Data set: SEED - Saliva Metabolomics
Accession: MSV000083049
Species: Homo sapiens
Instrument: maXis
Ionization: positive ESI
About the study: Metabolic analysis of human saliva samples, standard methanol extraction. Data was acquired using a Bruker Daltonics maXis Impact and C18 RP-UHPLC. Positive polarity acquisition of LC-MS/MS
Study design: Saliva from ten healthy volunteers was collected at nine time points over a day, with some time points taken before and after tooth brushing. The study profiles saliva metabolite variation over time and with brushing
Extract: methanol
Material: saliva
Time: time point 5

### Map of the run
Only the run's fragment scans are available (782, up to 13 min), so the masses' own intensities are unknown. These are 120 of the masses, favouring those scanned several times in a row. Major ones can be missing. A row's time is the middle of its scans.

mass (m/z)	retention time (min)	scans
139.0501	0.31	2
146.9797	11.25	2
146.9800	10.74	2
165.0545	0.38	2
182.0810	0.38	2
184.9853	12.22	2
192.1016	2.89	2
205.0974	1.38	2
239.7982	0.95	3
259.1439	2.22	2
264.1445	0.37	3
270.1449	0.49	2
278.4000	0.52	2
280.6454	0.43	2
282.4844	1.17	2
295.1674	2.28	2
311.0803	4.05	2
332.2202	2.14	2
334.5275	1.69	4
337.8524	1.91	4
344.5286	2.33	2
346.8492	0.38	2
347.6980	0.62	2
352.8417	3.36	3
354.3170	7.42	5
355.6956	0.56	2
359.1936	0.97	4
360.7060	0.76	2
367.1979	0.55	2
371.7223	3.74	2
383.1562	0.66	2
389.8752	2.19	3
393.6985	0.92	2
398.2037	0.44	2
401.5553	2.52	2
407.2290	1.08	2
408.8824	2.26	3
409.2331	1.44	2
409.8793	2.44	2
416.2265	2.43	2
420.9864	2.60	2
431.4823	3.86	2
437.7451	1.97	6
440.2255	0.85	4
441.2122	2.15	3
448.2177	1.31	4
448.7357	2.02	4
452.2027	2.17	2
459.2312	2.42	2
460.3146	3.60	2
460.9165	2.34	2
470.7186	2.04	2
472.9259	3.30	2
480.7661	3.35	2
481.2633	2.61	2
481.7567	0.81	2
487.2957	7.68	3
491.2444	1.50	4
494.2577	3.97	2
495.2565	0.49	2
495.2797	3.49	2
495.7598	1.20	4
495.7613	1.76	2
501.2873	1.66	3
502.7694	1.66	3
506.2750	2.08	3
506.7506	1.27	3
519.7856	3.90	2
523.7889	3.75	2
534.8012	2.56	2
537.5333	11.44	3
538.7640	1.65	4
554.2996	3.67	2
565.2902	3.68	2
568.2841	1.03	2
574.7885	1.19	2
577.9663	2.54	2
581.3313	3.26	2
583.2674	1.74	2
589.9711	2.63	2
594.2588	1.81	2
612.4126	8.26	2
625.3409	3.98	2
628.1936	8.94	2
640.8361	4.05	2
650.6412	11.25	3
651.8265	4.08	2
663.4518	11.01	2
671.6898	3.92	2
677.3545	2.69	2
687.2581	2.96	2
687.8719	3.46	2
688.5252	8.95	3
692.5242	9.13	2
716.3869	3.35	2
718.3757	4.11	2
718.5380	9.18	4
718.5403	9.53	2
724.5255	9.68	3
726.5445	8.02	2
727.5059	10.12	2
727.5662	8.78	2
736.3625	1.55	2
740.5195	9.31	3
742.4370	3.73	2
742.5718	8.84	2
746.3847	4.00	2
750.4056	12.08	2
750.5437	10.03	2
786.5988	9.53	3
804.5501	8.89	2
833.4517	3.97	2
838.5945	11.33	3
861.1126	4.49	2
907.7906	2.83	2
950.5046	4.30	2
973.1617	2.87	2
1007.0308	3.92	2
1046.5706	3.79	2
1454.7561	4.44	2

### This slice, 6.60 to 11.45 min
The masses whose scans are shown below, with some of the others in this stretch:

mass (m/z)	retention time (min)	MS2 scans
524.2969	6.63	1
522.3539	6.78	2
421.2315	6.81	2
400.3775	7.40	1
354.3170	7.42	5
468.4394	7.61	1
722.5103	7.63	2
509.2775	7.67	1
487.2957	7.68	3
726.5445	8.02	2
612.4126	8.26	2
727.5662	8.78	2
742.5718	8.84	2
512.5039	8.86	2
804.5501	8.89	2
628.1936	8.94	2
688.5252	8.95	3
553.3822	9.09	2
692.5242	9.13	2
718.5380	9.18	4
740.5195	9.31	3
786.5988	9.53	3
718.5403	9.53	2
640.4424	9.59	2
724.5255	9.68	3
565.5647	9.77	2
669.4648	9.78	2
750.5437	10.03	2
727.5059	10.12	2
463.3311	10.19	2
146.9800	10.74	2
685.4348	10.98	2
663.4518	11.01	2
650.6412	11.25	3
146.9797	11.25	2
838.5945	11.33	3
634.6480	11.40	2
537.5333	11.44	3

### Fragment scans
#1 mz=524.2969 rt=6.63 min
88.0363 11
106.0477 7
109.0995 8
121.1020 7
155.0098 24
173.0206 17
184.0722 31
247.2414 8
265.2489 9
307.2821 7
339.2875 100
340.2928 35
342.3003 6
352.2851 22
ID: A weak lead: LPS 18:1, C24H46NO9P, [M+H]+. (p = 0.65).
Peak assignments: 121.1020 C9H13+; 155.0098 C3H8O5P+; 173.0206 C3H10O6P+; 184.0722 C5H15NO4P+; 247.2414 C18H31+; 339.2875 C21H39O3+; 342.3003 C20H40NO3+; 352.2851 C21H38NO3+

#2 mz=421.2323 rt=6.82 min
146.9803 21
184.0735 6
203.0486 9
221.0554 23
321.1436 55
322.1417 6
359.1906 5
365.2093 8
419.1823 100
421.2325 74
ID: Ion formula C18H39NaO7P+; adduct and structure open.

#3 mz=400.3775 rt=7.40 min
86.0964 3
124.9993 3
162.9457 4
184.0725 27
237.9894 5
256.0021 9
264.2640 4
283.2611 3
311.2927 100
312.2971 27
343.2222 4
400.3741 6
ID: Ion formula C24H50NO3+; adduct and structure open. This scan alone may not settle the call. (p = 0.97).
Peak assignments: 311.2927 C20H39O2+; 400.3741 C24H50NO3+ precursor
Possible structures for C24H50NO3 [M]+ (probability): 2-hydroxyethyl-dimethyl-(2-octadecanoyloxyethyl)azanium, CCCCCCCCCCCCCCCCCC(=O)OCC[N+](C)(C)CCO, p=42%; something else, p=58%

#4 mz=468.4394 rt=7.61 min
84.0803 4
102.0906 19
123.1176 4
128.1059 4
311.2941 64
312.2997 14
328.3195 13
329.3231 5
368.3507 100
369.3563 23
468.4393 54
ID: [M+H]+ of C29H57NO3; a weak lead is CCCCCCCCCCCCCCCCCC(=O)OCCN1C(C)(C)CC(O)CC1(C)C or something close to it. (p = 0.63). Class: Fatty Acyls.
Peak assignments: 102.0906 C5H12NO+; 123.1176 C9H15+; 311.2941 C20H39O2+; 328.3195 C20H42NO2+; 368.3507 C23H46NO2+; 468.4393 C29H58NO3+ precursor

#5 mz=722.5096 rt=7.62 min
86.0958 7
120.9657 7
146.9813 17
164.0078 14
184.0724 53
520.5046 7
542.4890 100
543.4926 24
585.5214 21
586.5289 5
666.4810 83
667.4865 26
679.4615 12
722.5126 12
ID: Best ion formula, uncertain: C41H73NO7P+. This spectrum alone may not be enough to confirm it.

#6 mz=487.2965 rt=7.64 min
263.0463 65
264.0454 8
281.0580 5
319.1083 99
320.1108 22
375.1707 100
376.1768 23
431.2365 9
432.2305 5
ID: Tentatively CC(C)(C)c1cc2c(c(C(C)(C)C)c1)OP(=O)(O)Oc1c(cc(C(C)(C)C)cc1C(C)(C)C)C2 (C29H43O4P, [M+H]+). (p = 0.58).
Peak assignments: 263.0463 C13H12O4P+; 319.1083 C17H20O4P+; 375.1707 C21H28O4P+; 431.2365 C25H36O4P+
Possible structures for C29H43O4P [M+H]+ (probability): CC(C)(C)c1cc2c(c(C(C)(C)C)c1)OP(=O)(O)Oc1c(cc(C(C)(C)C)cc1C(C)(C)C)C2, p=58%; something else, p=42%

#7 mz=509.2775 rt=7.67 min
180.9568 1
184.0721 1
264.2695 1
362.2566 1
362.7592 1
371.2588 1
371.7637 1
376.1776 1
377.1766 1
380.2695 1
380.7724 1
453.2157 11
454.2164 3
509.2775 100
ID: Elutes with scan 6, and together they fit one molecule, C29H43O4P, as [M+H]+ there and [M+Na]+ here. Tentatively CC(C)(C)c1cc2c(c(C(C)(C)C)c1)OP(=O)(O)Oc1c(cc(C(C)(C)C)cc1C(C)(C)C)C2 (C29H43O4P, [M+Na]+). Another ion of the same compound would help confirm this. (p = 0.53).
Peak assignments: 453.2157 C25H35NaO4P+; 509.2775 C29H43NaO4P+ precursor

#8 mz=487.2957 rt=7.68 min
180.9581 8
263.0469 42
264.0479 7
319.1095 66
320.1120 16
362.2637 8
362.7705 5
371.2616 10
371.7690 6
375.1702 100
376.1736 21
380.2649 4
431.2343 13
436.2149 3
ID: Tentatively CC(C)(C)c1cc2c(c(C(C)(C)C)c1)OP(=O)(O)Oc1c(cc(C(C)(C)C)cc1C(C)(C)C)C2 (C29H43O4P, [M+H]+). (p = 0.57).
Peak assignments: 319.1095 C17H20O4P+; 375.1702 C21H28O4P+; 431.2343 C25H36O4P+
Possible structures for C29H43O4P [M+H]+ (probability): CC(C)(C)c1cc2c(c(C(C)(C)C)c1)OP(=O)(O)Oc1c(cc(C(C)(C)C)cc1C(C)(C)C)C2, p=57%; something else, p=43%

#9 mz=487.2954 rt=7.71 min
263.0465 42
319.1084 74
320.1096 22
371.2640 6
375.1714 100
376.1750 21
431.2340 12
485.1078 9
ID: Tentatively CC(C)(C)c1cc2c(c(C(C)(C)C)c1)OP(=O)(O)Oc1c(cc(C(C)(C)C)cc1C(C)(C)C)C2 (C29H43O4P, [M+H]+). (p = 0.53).
Peak assignments: 263.0465 C13H12O4P+; 319.1084 C17H20O4P+; 375.1714 C21H28O4P+; 431.2340 C25H36O4P+
Possible structures for C29H43O4P [M+H]+ (probability): CC(C)(C)c1cc2c(c(C(C)(C)C)c1)OP(=O)(O)Oc1c(cc(C(C)(C)C)cc1C(C)(C)C)C2, p=53%; CC(C)(C)c1ccc2c(C(C)(C)C)c1Cc1c(C(C)(C)C)ccc(c1C(C)(C)C)OP(=O)(O)O2, p=4%; COP1(=O)Oc2c(cc(C(C)(C)C)cc2C(C)(C)C)-c2cc(C(C)(C)C)cc(C(C)(C)C)c2O1, p=4%; CC(C)(C)c1cc2c(c(C(C)(C)C)c1)Cc1c(cc(C(C)(C)C)cc1C(C)(C)C)OP(=O)(O)O2, p=4%; something else, p=35%

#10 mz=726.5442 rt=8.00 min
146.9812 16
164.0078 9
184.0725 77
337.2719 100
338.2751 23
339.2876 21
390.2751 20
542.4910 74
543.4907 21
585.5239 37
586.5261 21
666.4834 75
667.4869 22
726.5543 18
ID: Best ion formula, uncertain: C41H77NO7P+. This scan alone may not settle the call. (p = 0.90).
Peak assignments: 184.0725 C5H15NO4P+; 337.2719 C21H37O3+; 339.2876 C21H39O3+; 390.2751 C20H41NO4P+; 542.4910 C36H64NO2+; 585.5239 C39H69O3+; 666.4834 C38H69NO6P+

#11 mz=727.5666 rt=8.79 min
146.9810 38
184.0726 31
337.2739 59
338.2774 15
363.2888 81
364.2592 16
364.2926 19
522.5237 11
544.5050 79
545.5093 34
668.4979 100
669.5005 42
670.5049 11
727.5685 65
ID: C39H81N2NaO6P+; most likely C39H81N2O6P as [M+Na]+. No structure assigned. This scan alone may not settle the call. (p = 0.76).
Peak assignments: 522.5237 C34H68NO2+; 668.4979 C36H72NNaO6P+; 727.5685 C39H81N2NaO6P+ precursor

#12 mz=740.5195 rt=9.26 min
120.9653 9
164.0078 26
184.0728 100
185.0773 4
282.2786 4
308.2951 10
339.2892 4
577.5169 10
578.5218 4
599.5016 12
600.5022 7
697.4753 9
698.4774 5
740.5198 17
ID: Best ion formula, uncertain: C39H76NNaO8P+. (p = 0.81). Class: Glycerophospholipids.
Peak assignments: 164.0078 C2H8NNaO4P+; 308.2951 C20H38NO+; 599.5016 C37H68NaO4+; 600.5022 C38H66NO4+; 697.4753 C37H71NaO8P+; 698.4774 C36H70NNaO8P+; 740.5198 C39H76NNaO8P+ precursor

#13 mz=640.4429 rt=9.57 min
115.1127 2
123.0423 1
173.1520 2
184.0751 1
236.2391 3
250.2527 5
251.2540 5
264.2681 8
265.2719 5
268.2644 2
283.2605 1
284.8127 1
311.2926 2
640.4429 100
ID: Best ion formula, uncertain: C35H62NO9+. This scan alone may not settle the call. (p = 0.69).
Peak assignments: 115.1127 C7H15O+; 173.1520 C10H21O2+; 184.0751 C12H10NO+; 250.2527 C17H32N+; 264.2681 C18H34N+; 268.2644 C17H34NO+; 283.2605 C18H35O2+; 311.2926 C20H39O2+; 640.4429 C35H62NO9+ precursor

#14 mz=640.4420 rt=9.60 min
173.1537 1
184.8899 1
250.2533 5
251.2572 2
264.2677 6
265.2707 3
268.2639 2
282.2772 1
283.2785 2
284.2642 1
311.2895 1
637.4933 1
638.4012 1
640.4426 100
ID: Best ion formula, uncertain: C35H62NO9+. (p = 0.71).
Peak assignments: 173.1537 C10H21O2+; 250.2533 C17H32N+; 264.2677 C18H34N+; 268.2639 C17H34NO+; 282.2772 C18H36NO+; 640.4426 C35H62NO9+ precursor

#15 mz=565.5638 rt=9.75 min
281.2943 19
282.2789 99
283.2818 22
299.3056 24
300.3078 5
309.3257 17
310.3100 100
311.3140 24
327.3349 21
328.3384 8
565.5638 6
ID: Likely N-[2-(hexadecanoylamino)ethyl]octadecanamide, CCCCCCCCCCCCCCCCCC(=O)NCCNC(=O)CCCCCCCCCCCCCCC or a close isomer (C36H72N2O2, [M+H]+). (p = 0.73).
Peak assignments: 281.2943 C18H37N2+; 282.2789 C18H36NO+; 299.3056 C18H39N2O+; 309.3257 C20H41N2+; 310.3100 C20H40NO+; 327.3349 C20H43N2O+; 565.5638 C36H73N2O2+ precursor

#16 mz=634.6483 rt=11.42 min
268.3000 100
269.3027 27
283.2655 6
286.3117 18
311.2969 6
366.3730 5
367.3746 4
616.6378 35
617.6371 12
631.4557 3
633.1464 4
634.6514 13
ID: C42H84NO2+; most likely C42H83NO2 as [M+H]+. No structure assigned. This scan alone may not settle the call. (p = 0.90).
Peak assignments: 268.3000 C18H38N+; 286.3117 C18H40NO+; 366.3730 C24H48NO+; 616.6378 C42H82NO+; 634.6514 C42H84NO2+ precursor
Possible structures for C42H83NO2 [M+H]+ (probability): N-[(2S,3R)-3-hydroxyoctadecan-2-yl]tetracos-15-enamide, CCCCCCCCC=CCCCCCCCCCCCCCC(=O)NC(C)C(O)CCCCCCCCCCCCCCC, p=10%; CCCCCCCCC=CCCCCCCCCCCCCCC(=O)NCCCCCCCCCCCCCCCCCCO (in silico), p=5%; something else, p=85%

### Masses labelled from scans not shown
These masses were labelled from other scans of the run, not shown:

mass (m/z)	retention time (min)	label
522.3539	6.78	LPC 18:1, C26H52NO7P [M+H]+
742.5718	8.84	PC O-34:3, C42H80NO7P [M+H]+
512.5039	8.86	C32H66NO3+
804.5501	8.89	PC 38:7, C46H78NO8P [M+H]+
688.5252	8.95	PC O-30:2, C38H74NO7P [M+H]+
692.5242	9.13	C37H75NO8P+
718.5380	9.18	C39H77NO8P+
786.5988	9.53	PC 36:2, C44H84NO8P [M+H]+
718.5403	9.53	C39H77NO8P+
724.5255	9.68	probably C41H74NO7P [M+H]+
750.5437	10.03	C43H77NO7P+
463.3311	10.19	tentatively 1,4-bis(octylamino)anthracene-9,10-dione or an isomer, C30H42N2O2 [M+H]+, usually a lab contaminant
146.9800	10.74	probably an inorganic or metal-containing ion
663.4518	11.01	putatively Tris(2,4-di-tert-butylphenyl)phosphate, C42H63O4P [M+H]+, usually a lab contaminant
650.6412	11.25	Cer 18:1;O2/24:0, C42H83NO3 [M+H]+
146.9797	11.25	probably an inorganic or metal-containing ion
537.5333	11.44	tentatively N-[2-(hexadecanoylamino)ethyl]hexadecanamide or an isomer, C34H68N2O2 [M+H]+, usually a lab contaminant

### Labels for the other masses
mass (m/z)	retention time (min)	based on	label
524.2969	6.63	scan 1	tentatively LPS 18:1, C24H46NO9P [M+H]+
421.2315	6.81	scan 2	probably C18H39NaO7P+
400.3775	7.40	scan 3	probably C24H50NO3+
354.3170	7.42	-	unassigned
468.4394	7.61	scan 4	tentatively CCCCCCCCCCCCCCCCCC(=O)OCCN1C(C)(C)CC(O)CC1(C)C or an isomer, C29H57NO3 [M+H]+, usually a lab contaminant
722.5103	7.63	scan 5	tentatively C41H73NO7P+
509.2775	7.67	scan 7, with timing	probably [M+Na]+ of the molecule that gives 487.2957 (C29H43O4P), usually a lab contaminant
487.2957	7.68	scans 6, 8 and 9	tentatively CC(C)(C)c1cc2c(c(C(C)(C)C)c1)OP(=O)(O)Oc1c(cc(C(C)(C)C)cc1C(C)(C)C)C2, C29H43O4P [M+H]+, usually a lab contaminant
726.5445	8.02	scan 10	tentatively C41H77NO7P+
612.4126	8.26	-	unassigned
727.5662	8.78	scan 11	probably C39H81N2O6P [M+Na]+
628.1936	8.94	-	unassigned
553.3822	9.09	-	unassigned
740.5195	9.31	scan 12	tentatively C39H76NNaO8P+
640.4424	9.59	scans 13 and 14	tentatively C35H62NO9+
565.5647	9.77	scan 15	likely N-[2-(hexadecanoylamino)ethyl]octadecanamide or an isomer, C36H72N2O2 [M+H]+, usually a lab contaminant
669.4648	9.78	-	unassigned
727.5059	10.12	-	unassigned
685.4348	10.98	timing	probably [M+Na]+ of the molecule that gives 663.4518 (putatively Tris(2,4-di-tert-butylphenyl)phosphate), usually a lab contaminant
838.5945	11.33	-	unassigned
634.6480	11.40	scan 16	probably C42H83NO2 [M+H]+

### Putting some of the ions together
- At 7.68 min, 2 masses probably come from one molecule, tentatively CC(C)(C)c1cc2c(c(C(C)(C)C)c1)OP(=O)(O)Oc1c(cc(C(C)(C)C)cc1C(C)(C)C)C2 (C29H43O4P), usually a lab contaminant: 487.2957 [M+H]+ and 509.2775 [M+Na]+.
- At 11.01 min, 2 masses probably come from one molecule, putatively Tris(2,4-di-tert-butylphenyl)phosphate (C42H63O4P), usually a lab contaminant: 663.4518 [M+H]+ and 685.4348 [M+Na]+.